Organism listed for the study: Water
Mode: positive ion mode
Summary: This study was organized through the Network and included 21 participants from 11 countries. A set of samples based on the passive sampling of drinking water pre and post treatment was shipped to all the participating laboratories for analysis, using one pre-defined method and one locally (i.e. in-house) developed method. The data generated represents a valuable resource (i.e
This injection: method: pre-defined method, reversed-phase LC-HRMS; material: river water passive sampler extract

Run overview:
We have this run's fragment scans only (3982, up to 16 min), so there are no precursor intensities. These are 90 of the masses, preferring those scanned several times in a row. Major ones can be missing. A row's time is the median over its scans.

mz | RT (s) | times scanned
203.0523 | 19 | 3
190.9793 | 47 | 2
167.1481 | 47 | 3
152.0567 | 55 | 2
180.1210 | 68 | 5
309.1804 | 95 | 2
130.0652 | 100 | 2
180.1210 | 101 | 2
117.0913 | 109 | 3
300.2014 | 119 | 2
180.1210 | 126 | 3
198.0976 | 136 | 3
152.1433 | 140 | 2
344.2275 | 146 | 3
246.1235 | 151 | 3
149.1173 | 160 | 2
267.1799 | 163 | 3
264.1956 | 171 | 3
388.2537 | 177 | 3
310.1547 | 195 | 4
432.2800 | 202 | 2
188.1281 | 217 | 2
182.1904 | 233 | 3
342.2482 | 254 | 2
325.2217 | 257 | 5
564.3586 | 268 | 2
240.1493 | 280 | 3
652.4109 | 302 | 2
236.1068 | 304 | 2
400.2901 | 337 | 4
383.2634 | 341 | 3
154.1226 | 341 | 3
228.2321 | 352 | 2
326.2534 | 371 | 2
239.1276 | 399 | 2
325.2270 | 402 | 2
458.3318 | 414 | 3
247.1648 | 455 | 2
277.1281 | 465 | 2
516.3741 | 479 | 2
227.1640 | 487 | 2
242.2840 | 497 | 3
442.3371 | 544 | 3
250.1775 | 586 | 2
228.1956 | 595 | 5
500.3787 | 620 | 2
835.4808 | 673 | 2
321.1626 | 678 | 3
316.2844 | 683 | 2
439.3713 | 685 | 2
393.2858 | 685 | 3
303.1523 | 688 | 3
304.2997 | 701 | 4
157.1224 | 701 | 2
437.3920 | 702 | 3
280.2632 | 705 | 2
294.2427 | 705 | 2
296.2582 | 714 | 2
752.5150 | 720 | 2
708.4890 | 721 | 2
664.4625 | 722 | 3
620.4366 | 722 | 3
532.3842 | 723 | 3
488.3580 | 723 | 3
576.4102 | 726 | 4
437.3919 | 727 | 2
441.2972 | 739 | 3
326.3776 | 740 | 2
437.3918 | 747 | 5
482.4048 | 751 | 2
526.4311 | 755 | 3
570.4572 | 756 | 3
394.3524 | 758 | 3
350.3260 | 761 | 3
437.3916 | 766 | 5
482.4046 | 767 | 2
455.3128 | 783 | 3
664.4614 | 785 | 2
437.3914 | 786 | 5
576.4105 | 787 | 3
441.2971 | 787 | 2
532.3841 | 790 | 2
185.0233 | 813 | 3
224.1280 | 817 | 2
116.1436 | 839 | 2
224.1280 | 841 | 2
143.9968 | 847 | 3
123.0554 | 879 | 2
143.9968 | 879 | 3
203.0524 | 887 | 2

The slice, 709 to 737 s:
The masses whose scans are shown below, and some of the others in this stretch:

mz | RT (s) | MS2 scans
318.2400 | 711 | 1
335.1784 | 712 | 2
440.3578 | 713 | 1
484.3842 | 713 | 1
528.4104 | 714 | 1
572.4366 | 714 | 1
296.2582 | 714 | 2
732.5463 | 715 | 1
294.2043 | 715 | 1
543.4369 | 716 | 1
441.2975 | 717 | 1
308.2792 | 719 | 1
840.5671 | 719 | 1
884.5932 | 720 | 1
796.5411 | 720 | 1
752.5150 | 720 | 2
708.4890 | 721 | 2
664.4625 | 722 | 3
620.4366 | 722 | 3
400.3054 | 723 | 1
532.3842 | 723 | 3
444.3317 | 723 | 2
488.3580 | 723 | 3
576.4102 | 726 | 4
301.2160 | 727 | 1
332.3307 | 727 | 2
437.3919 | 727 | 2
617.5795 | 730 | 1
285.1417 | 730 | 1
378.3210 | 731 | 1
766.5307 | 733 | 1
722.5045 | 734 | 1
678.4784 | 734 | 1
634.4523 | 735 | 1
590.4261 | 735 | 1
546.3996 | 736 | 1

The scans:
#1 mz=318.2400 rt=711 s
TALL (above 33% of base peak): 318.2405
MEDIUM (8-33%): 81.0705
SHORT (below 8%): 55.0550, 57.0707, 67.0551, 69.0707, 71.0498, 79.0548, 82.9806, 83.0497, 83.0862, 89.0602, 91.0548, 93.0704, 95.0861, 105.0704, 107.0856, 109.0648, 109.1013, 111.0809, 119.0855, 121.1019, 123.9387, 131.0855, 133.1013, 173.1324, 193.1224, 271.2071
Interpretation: Composition C18H33NNaO2+; not identified further. This ion alone may not settle the call.
Assigned peaks:
318.2405 precursor
193.1224 C12H17O2+
173.1324 C13H17+
133.1013 C10H13+
131.0855 C10H11+
121.1019 C9H13+
119.0855 C9H11+
111.0809 C7H11O+
109.1013 C8H13+
109.0648 C7H9O+
107.0856 C8H11+
105.0704 C8H9+
95.0861 C7H11+
93.0704 C7H9+
91.0548 C7H7+
83.0862 C6H11+
83.0497 C5H7O+
81.0705 C6H9+
79.0548 C6H7+
71.0498 C4H7O+
69.0707 C5H9+
67.0551 C5H7+
57.0707 C4H9+
55.0550 C4H7+

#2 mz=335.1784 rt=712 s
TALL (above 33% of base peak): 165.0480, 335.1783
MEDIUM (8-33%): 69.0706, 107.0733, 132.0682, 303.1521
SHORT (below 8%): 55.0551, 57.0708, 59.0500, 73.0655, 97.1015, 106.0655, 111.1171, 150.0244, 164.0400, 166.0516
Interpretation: C18H27N2O2S+; most likely C18H26N2O2S as [M+H]+. No structure assigned.
Assigned peaks:
335.1783 precursor
165.0480 C8H9N2S+
132.0682 C8H8N2+•
111.1171 C8H15+
73.0655 C4H9O+
69.0706 C5H9+
59.0500 C3H7O+
57.0708 C4H9+
55.0551 C4H7+

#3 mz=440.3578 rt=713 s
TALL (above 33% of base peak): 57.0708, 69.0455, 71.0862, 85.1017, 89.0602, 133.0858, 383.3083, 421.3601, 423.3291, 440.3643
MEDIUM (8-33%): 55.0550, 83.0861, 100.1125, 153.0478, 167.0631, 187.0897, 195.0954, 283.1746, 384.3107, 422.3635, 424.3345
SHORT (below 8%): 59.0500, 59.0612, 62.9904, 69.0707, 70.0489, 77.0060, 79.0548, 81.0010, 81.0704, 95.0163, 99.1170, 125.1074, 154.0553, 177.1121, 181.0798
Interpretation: By mass alone: 133.0858 C6H13O3+, 125.1074 C7H13N2+, 100.1125 C6H14N+, 89.0602 C4H9O2+, 85.1017 C6H13+, 83.0861 C6H11+, 81.0704 C6H9+. Formula: undetermined. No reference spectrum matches.

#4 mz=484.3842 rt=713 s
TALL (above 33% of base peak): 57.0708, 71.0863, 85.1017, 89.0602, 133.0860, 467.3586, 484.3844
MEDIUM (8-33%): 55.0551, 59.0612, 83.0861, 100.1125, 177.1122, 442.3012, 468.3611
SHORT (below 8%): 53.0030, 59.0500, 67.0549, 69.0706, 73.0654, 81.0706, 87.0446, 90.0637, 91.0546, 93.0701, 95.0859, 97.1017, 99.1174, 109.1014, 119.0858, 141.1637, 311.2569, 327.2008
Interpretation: Composition C24H54NO8+; not identified further. Likely class: Organooxygen compounds.
Assigned peaks:
484.3844 precursor
467.3586 C24H51O8+ (NH3 lost)
177.1122 C8H17O4+
141.1637 C10H21+
133.0860 C6H13O3+
119.0858 C9H11+
99.1174 C7H15+
95.0859 C7H11+
89.0602 C4H9O2+
87.0446 C4H7O2+
85.1017 C6H13+
83.0861 C6H11+
81.0706 C6H9+
73.0654 C4H9O+
71.0863 C5H11+
69.0706 C5H9+
59.0500 C3H7O+
57.0708 C4H9+
55.0551 C4H7+
53.0030 C3HO+

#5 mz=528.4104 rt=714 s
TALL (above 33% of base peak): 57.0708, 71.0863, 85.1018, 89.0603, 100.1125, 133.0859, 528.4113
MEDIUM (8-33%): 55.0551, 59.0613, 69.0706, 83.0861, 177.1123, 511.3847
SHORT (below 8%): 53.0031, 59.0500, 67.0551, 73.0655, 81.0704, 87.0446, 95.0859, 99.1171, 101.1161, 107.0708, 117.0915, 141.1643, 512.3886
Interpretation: Composition C26H58NO9+; not identified further. Likely class: Organooxygen compounds.
Assigned peaks:
528.4113 precursor
511.3847 C26H55O9+ (NH3 lost)
177.1123 C8H17O4+
133.0859 C6H13O3+
89.0603 C4H9O2+
87.0446 C4H7O2+
85.1018 C6H13+
83.0861 C6H11+
81.0704 C6H9+
73.0655 C4H9O+
71.0863 C5H11+
69.0706 C5H9+
67.0551 C5H7+
59.0500 C3H7O+
57.0708 C4H9+
55.0551 C4H7+
53.0031 C3HO+

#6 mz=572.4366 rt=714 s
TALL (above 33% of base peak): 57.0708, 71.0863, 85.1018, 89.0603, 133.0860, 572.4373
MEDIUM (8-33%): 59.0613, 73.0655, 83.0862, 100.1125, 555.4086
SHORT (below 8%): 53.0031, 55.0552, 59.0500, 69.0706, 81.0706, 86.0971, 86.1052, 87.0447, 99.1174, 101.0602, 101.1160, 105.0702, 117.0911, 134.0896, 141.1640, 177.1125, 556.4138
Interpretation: Composition C28H62NO10+; not identified further. Likely class: Organooxygen compounds.
Assigned peaks:
572.4373 precursor
177.1125 C8H17O4+
133.0860 C6H13O3+
117.0911 C6H13O2+
101.0602 C5H9O2+
99.1174 C7H15+
89.0603 C4H9O2+
87.0447 C4H7O2+
85.1018 C6H13+
83.0862 C6H11+
81.0706 C6H9+
73.0655 C4H9O+
71.0863 C5H11+
69.0706 C5H9+
59.0500 C3H7O+
57.0708 C4H9+
55.0552 C4H7+

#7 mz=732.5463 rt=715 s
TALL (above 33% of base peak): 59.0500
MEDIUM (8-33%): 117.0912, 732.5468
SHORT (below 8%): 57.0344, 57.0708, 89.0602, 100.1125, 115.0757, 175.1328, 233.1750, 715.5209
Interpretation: [M+NH4]+ of C36H74O13: PPG (12), CC(O)COC(C)COC(C)COC(C)COC(C)COC(C)COC(C)COC(C)COC(C)COC(C)COC(C)COC(C)CO. Likely class: Organooxygen compounds.
Assigned peaks:
732.5468 precursor
715.5209 C36H75O13+ (NH3 lost)
175.1328 C9H19O3+
117.0912 C6H13O2+
89.0602 C4H9O2+
59.0500 C3H7O+
57.0344 C3H5O+
Candidates for C36H74O13 [M+NH4]+, with the chance of each:
93% PPG (12), CC(O)COC(C)COC(C)COC(C)COC(C)COC(C)COC(C)COC(C)COC(C)COC(C)COC(C)COC(C)CO
7% something else

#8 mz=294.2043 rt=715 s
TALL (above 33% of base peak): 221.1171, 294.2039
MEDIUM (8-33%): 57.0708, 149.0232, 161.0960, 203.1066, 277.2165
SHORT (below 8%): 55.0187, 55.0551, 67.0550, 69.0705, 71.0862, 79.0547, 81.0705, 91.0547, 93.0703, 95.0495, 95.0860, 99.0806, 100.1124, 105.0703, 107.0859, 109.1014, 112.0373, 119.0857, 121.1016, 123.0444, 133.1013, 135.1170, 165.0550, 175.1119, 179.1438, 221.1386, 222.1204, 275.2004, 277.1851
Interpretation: By mass alone: 161.0960 C11H13O+, 95.0860 C7H11+, 93.0703 C7H9+, 91.0547 C7H7+, 81.0705 C6H9+, 79.0547 C6H7+. Formula: undetermined. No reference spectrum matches.

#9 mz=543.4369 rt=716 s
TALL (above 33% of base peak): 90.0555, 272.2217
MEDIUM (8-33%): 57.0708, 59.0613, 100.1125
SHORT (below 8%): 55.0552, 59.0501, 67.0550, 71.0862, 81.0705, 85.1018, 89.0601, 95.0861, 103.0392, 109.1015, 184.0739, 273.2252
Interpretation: Composition C30H59N2O6+; not identified further. Likely class: Carboxylic acids and derivatives.
Assigned peaks:
272.2217 C15H30NO3+
100.1125 C6H14N+
95.0861 C7H11+
90.0555 C3H8NO2+
71.0862 C5H11+
59.0613 C2H7N2+
59.0501 C3H7O+
57.0708 C4H9+

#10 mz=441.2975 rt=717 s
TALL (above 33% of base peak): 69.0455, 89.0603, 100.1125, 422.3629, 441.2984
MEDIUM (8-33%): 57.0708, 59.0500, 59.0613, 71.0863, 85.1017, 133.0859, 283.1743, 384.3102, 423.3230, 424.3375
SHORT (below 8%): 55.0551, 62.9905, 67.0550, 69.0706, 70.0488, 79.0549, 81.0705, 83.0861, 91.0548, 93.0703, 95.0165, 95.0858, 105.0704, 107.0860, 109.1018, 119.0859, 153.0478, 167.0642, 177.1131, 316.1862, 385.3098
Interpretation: Composition C26H42NaO4+; not identified further. This ion alone may not settle the call.

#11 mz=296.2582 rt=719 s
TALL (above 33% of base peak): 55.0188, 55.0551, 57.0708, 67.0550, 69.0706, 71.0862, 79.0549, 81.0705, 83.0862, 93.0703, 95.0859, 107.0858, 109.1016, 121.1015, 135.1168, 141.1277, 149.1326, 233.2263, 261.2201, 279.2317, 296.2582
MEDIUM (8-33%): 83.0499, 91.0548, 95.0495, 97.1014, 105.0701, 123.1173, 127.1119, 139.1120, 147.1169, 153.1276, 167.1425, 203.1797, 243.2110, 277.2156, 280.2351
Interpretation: Composition C18H34NO2+; not identified further.
Assigned peaks:
296.2582 precursor
279.2317 C18H31O2+ (NH3 lost)
243.2110 C18H27+ (2 H2O + NH3 lost)
233.2263 C17H29+ (CH5NO2 lost)
203.1797 C15H23+
167.1425 C11H19O+
153.1276 C10H17O+
149.1326 C11H17+
147.1169 C11H15+
141.1277 C9H17O+
139.1120 C9H15O+
135.1168 C10H15+
127.1119 C8H15O+
123.1173 C9H15+
121.1015 C9H13+
109.1016 C8H13+
107.0858 C8H11+
105.0701 C8H9+
97.1014 C7H13+
95.0859 C7H11+
95.0495 C6H7O+
93.0703 C7H9+
91.0548 C7H7+
83.0862 C6H11+
83.0499 C5H7O+
81.0705 C6H9+
79.0549 C6H7+
71.0862 C5H11+
69.0706 C5H9+
67.0550 C5H7+
57.0708 C4H9+
55.0551 C4H7+
55.0188 C3H3O+

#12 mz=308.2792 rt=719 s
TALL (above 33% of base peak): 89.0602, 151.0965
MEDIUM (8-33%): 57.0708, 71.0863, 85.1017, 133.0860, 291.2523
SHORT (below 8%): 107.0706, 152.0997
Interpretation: C16H38NO4+; most likely C16H34O4 as [M+NH4]+. No structure assigned. Likely class: Organooxygen compounds.
Assigned peaks:
151.0965 C6H15O4+
85.1017 C6H13+
71.0863 C5H11+
57.0708 C4H9+
Candidates for C16H34O4 [M+NH4]+, with the chance of each:
49% 2-[2-(2-decoxyethoxy)ethoxy]ethanol, CCCCCCCCCCOCCOCCOCCO
14% 2-[2-[2-(8-methylnonoxy)ethoxy]ethoxy]ethanol, CC(C)CCCCCCCOCCOCCOCCO
6% 2-[2-[2-(3-methylnonoxy)ethoxy]ethoxy]ethanol, CCCCCCC(C)CCOCCOCCOCCO
4% 2-[2-[2-(7-methylnonoxy)ethoxy]ethoxy]ethanol, CCC(C)CCCCCCOCCOCCOCCO
27% something else

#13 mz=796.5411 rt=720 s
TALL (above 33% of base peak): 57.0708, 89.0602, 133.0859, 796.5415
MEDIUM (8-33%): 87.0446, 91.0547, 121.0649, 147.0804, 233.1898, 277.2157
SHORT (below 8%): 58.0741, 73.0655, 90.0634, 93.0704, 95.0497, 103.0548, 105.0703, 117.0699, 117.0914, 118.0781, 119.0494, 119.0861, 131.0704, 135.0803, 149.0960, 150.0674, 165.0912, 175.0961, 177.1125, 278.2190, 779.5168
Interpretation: C40H78NO14+; most likely C40H74O14 as [M+NH4]+. No structure assigned. Likely class: Benzene and substituted derivatives.
Assigned peaks:
796.5415 precursor
779.5168 C40H75O14+ (NH3 lost)
233.1898 C16H25O+
177.1125 C8H17O4+
165.0912 C10H13O2+
149.0960 C10H13O+
147.0804 C10H11O+
133.0859 C6H13O3+
131.0704 C6H11O3+
121.0649 C8H9O+
119.0861 C9H11+
95.0497 C6H7O+
93.0704 C7H9+
91.0547 C7H7+
89.0602 C4H9O2+
87.0446 C4H7O2+
73.0655 C4H9O+
57.0708 C4H9+
Candidates for C40H74O14 [M+NH4]+, with the chance of each:
48% Triton X-100.13, CC(C)(C)CC(C)(C)c1ccc(OCCOCCOCCOCCOCCOCCOCCOCCOCCOCCOCCOCCOCCO)cc1
15% CCCCCCCCc1ccc(OCCOCCOCCOCCOCCOCCOCCOCCOCCOCCOCCOCCOCCO)cc1
37% something else

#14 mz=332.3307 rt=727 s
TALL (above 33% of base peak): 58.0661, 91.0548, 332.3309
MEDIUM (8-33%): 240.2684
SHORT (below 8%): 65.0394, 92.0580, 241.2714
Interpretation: Benzyl-dimethyl-tetradecylammonium, CCCCCCCCCCCCCC[N+](C)(C)Cc1ccccc1 or a close isomer (C23H42N, [M]+). Likely class: Benzene and substituted derivatives.
Assigned peaks:
332.3309 precursor
240.2684 C16H34N+ (C7H8 lost)
91.0548 C7H7+
65.0394 C5H5+
58.0661 C3H8N+

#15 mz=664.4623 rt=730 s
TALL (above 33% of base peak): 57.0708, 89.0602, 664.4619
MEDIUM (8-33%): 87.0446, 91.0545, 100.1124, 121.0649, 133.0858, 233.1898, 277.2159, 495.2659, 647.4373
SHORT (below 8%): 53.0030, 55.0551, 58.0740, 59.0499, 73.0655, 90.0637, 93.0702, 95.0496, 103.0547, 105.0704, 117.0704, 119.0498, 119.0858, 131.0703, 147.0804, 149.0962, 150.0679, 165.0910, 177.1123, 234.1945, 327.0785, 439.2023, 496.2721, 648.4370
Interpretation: Composition C34H66NO11+; not identified further. Likely class: Benzene and substituted derivatives.
Assigned peaks:
664.4619 precursor
647.4373 C34H63O11+ (NH3 lost)
277.2159 C18H29O2+
233.1898 C16H25O+
177.1123 C8H17O4+
165.0910 C10H13O2+
149.0962 C10H13O+
147.0804 C10H11O+
133.0858 C6H13O3+
131.0703 C6H11O3+
121.0649 C8H9O+
119.0858 C9H11+
105.0704 C8H9+
95.0496 C6H7O+
93.0702 C7H9+
91.0545 C7H7+
89.0602 C4H9O2+
87.0446 C4H7O2+
57.0708 C4H9+

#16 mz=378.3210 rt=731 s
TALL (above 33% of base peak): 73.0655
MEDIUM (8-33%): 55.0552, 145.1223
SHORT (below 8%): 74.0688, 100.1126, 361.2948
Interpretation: Composition C20H44NO5+; not identified further.
Assigned peaks:
145.1223 C8H17O2+
73.0655 C4H9O+
55.0552 C4H7+
Candidates, with the chance of each:
49% 1,6,11,16,21-pentaoxacyclopentacosane, C1CCOCCCCOCCCCOCCCCOCCCCOC1 as [M+NH4]+
6% 4-[4-[4-[4-(4-aminobutoxy)butoxy]butoxy]butoxy]butan-1-ol, NCCCCOCCCCOCCCCOCCCCOCCCCO as [M+H]+
45% something else

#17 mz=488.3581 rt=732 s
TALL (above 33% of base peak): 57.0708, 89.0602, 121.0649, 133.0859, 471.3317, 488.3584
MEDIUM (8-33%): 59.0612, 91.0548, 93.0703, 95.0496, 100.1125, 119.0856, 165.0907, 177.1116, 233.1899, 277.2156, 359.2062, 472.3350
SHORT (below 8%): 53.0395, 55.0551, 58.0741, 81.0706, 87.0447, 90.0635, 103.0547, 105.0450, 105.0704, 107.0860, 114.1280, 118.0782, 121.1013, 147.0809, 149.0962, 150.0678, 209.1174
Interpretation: Composition C26H50NO7+; not identified further. Likely class: Benzene and substituted derivatives.
Assigned peaks:
488.3584 precursor
471.3317 C26H47O7+ (NH3 lost)
359.2062 C18H31O7+
233.1899 C16H25O+
209.1174 C12H17O3+
165.0907 C10H13O2+
149.0962 C10H13O+
147.0809 C10H11O+
121.0649 C8H9O+
119.0856 C9H11+
107.0860 C8H11+
105.0704 C8H9+
103.0547 C8H7+
95.0496 C6H7O+
93.0703 C7H9+
91.0548 C7H7+
87.0447 C4H7O2+
81.0706 C6H9+
57.0708 C4H9+
55.0551 C4H7+

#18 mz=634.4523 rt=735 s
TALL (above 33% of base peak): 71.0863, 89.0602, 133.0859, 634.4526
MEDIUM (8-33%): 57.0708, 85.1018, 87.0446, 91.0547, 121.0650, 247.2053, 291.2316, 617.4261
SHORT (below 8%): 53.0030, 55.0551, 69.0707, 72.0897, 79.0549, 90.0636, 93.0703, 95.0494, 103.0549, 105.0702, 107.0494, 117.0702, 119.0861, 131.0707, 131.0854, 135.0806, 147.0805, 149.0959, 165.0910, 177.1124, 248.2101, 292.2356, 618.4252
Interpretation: [M+NH4]+ of Nonoxynol-9 (C33H60O10); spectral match. CCCCCCCCCc1ccc(OCCOCCOCCOCCOCCOCCOCCOCCOCCO)cc1. Compound class: Phenol ethers.
Assigned peaks:
634.4526 precursor
617.4261 C33H61O10+ (NH3 lost)
291.2316 C19H31O2+
247.2053 C17H27O+
177.1124 C8H17O4+
165.0910 C10H13O2+
149.0959 C10H13O+
147.0805 C10H11O+
135.0806 C9H11O+
133.0859 C6H13O3+
131.0707 C6H11O3+
121.0650 C8H9O+
119.0861 C9H11+
95.0494 C6H7O+
93.0703 C7H9+
91.0547 C7H7+ benzyl/tropylium
89.0602 C4H9O2+
87.0446 C4H7O2+
85.1018 C6H13+
71.0863 C5H11+
57.0708 C4H9+

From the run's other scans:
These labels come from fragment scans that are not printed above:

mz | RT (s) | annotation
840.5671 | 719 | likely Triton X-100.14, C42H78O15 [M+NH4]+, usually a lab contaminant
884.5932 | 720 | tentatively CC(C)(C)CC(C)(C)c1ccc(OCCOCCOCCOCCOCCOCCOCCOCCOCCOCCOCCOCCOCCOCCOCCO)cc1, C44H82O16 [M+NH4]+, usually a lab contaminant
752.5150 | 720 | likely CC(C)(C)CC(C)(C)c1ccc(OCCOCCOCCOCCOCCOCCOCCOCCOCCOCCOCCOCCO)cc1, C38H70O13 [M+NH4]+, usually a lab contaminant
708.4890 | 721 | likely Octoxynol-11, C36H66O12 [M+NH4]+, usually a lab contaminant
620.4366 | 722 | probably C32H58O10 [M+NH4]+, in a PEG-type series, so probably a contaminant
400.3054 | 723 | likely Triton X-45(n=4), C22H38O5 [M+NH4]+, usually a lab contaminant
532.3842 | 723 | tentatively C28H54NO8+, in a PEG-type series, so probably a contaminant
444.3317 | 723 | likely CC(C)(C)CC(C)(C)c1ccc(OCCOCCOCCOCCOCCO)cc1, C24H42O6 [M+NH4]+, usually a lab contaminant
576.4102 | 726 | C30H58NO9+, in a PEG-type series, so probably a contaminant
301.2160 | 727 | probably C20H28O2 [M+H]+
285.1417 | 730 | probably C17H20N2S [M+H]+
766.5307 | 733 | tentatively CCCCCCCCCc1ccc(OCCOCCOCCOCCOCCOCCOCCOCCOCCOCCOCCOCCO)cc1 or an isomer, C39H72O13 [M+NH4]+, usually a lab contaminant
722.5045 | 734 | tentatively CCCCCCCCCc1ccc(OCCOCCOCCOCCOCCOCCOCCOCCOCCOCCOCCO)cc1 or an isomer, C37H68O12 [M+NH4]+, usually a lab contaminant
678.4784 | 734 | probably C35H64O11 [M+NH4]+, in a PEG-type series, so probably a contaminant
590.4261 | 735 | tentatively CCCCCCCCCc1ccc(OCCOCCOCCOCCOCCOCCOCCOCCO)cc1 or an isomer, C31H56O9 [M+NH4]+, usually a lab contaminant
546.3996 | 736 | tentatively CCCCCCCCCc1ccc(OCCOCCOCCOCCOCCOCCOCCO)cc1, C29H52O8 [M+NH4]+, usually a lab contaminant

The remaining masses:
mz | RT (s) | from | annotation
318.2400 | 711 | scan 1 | probably C18H33NNaO2+
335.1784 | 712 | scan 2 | probably C18H26N2O2S [M+H]+
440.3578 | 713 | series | probably an ethoxylated polymer, one of a series 44.026 Da apart in neutral mass
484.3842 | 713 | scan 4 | C24H54NO8+, in a PEG-type series, so probably a contaminant
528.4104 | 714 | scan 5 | C26H58NO9+, in a PEG-type series, so probably a contaminant
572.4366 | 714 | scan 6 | C28H62NO10+, in a PEG-type series, so probably a contaminant
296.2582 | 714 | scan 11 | C18H34NO2+
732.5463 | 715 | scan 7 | PPG (12), C36H74O13 [M+NH4]+, usually a lab contaminant
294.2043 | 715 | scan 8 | unknown
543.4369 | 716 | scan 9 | C30H59N2O6+
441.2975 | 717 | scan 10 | probably C26H42NaO4+
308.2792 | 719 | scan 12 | probably C16H34O4 [M+NH4]+
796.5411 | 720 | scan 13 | probably C40H74O14 [M+NH4]+, in a PEG-type series, so probably a contaminant
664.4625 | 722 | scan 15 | C34H66NO11+, in a PEG-type series, so probably a contaminant
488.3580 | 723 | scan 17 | C26H50NO7+, in a PEG-type series, so probably a contaminant
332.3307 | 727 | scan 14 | Benzyl-dimethyl-tetradecylammonium or an isomer, C23H42N [M]+, usually a lab contaminant
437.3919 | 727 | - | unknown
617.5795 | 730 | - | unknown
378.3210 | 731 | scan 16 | C20H44NO5+
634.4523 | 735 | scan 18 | putatively Nonoxynol-9, C33H60O10 [M+NH4]+, usually a lab contaminant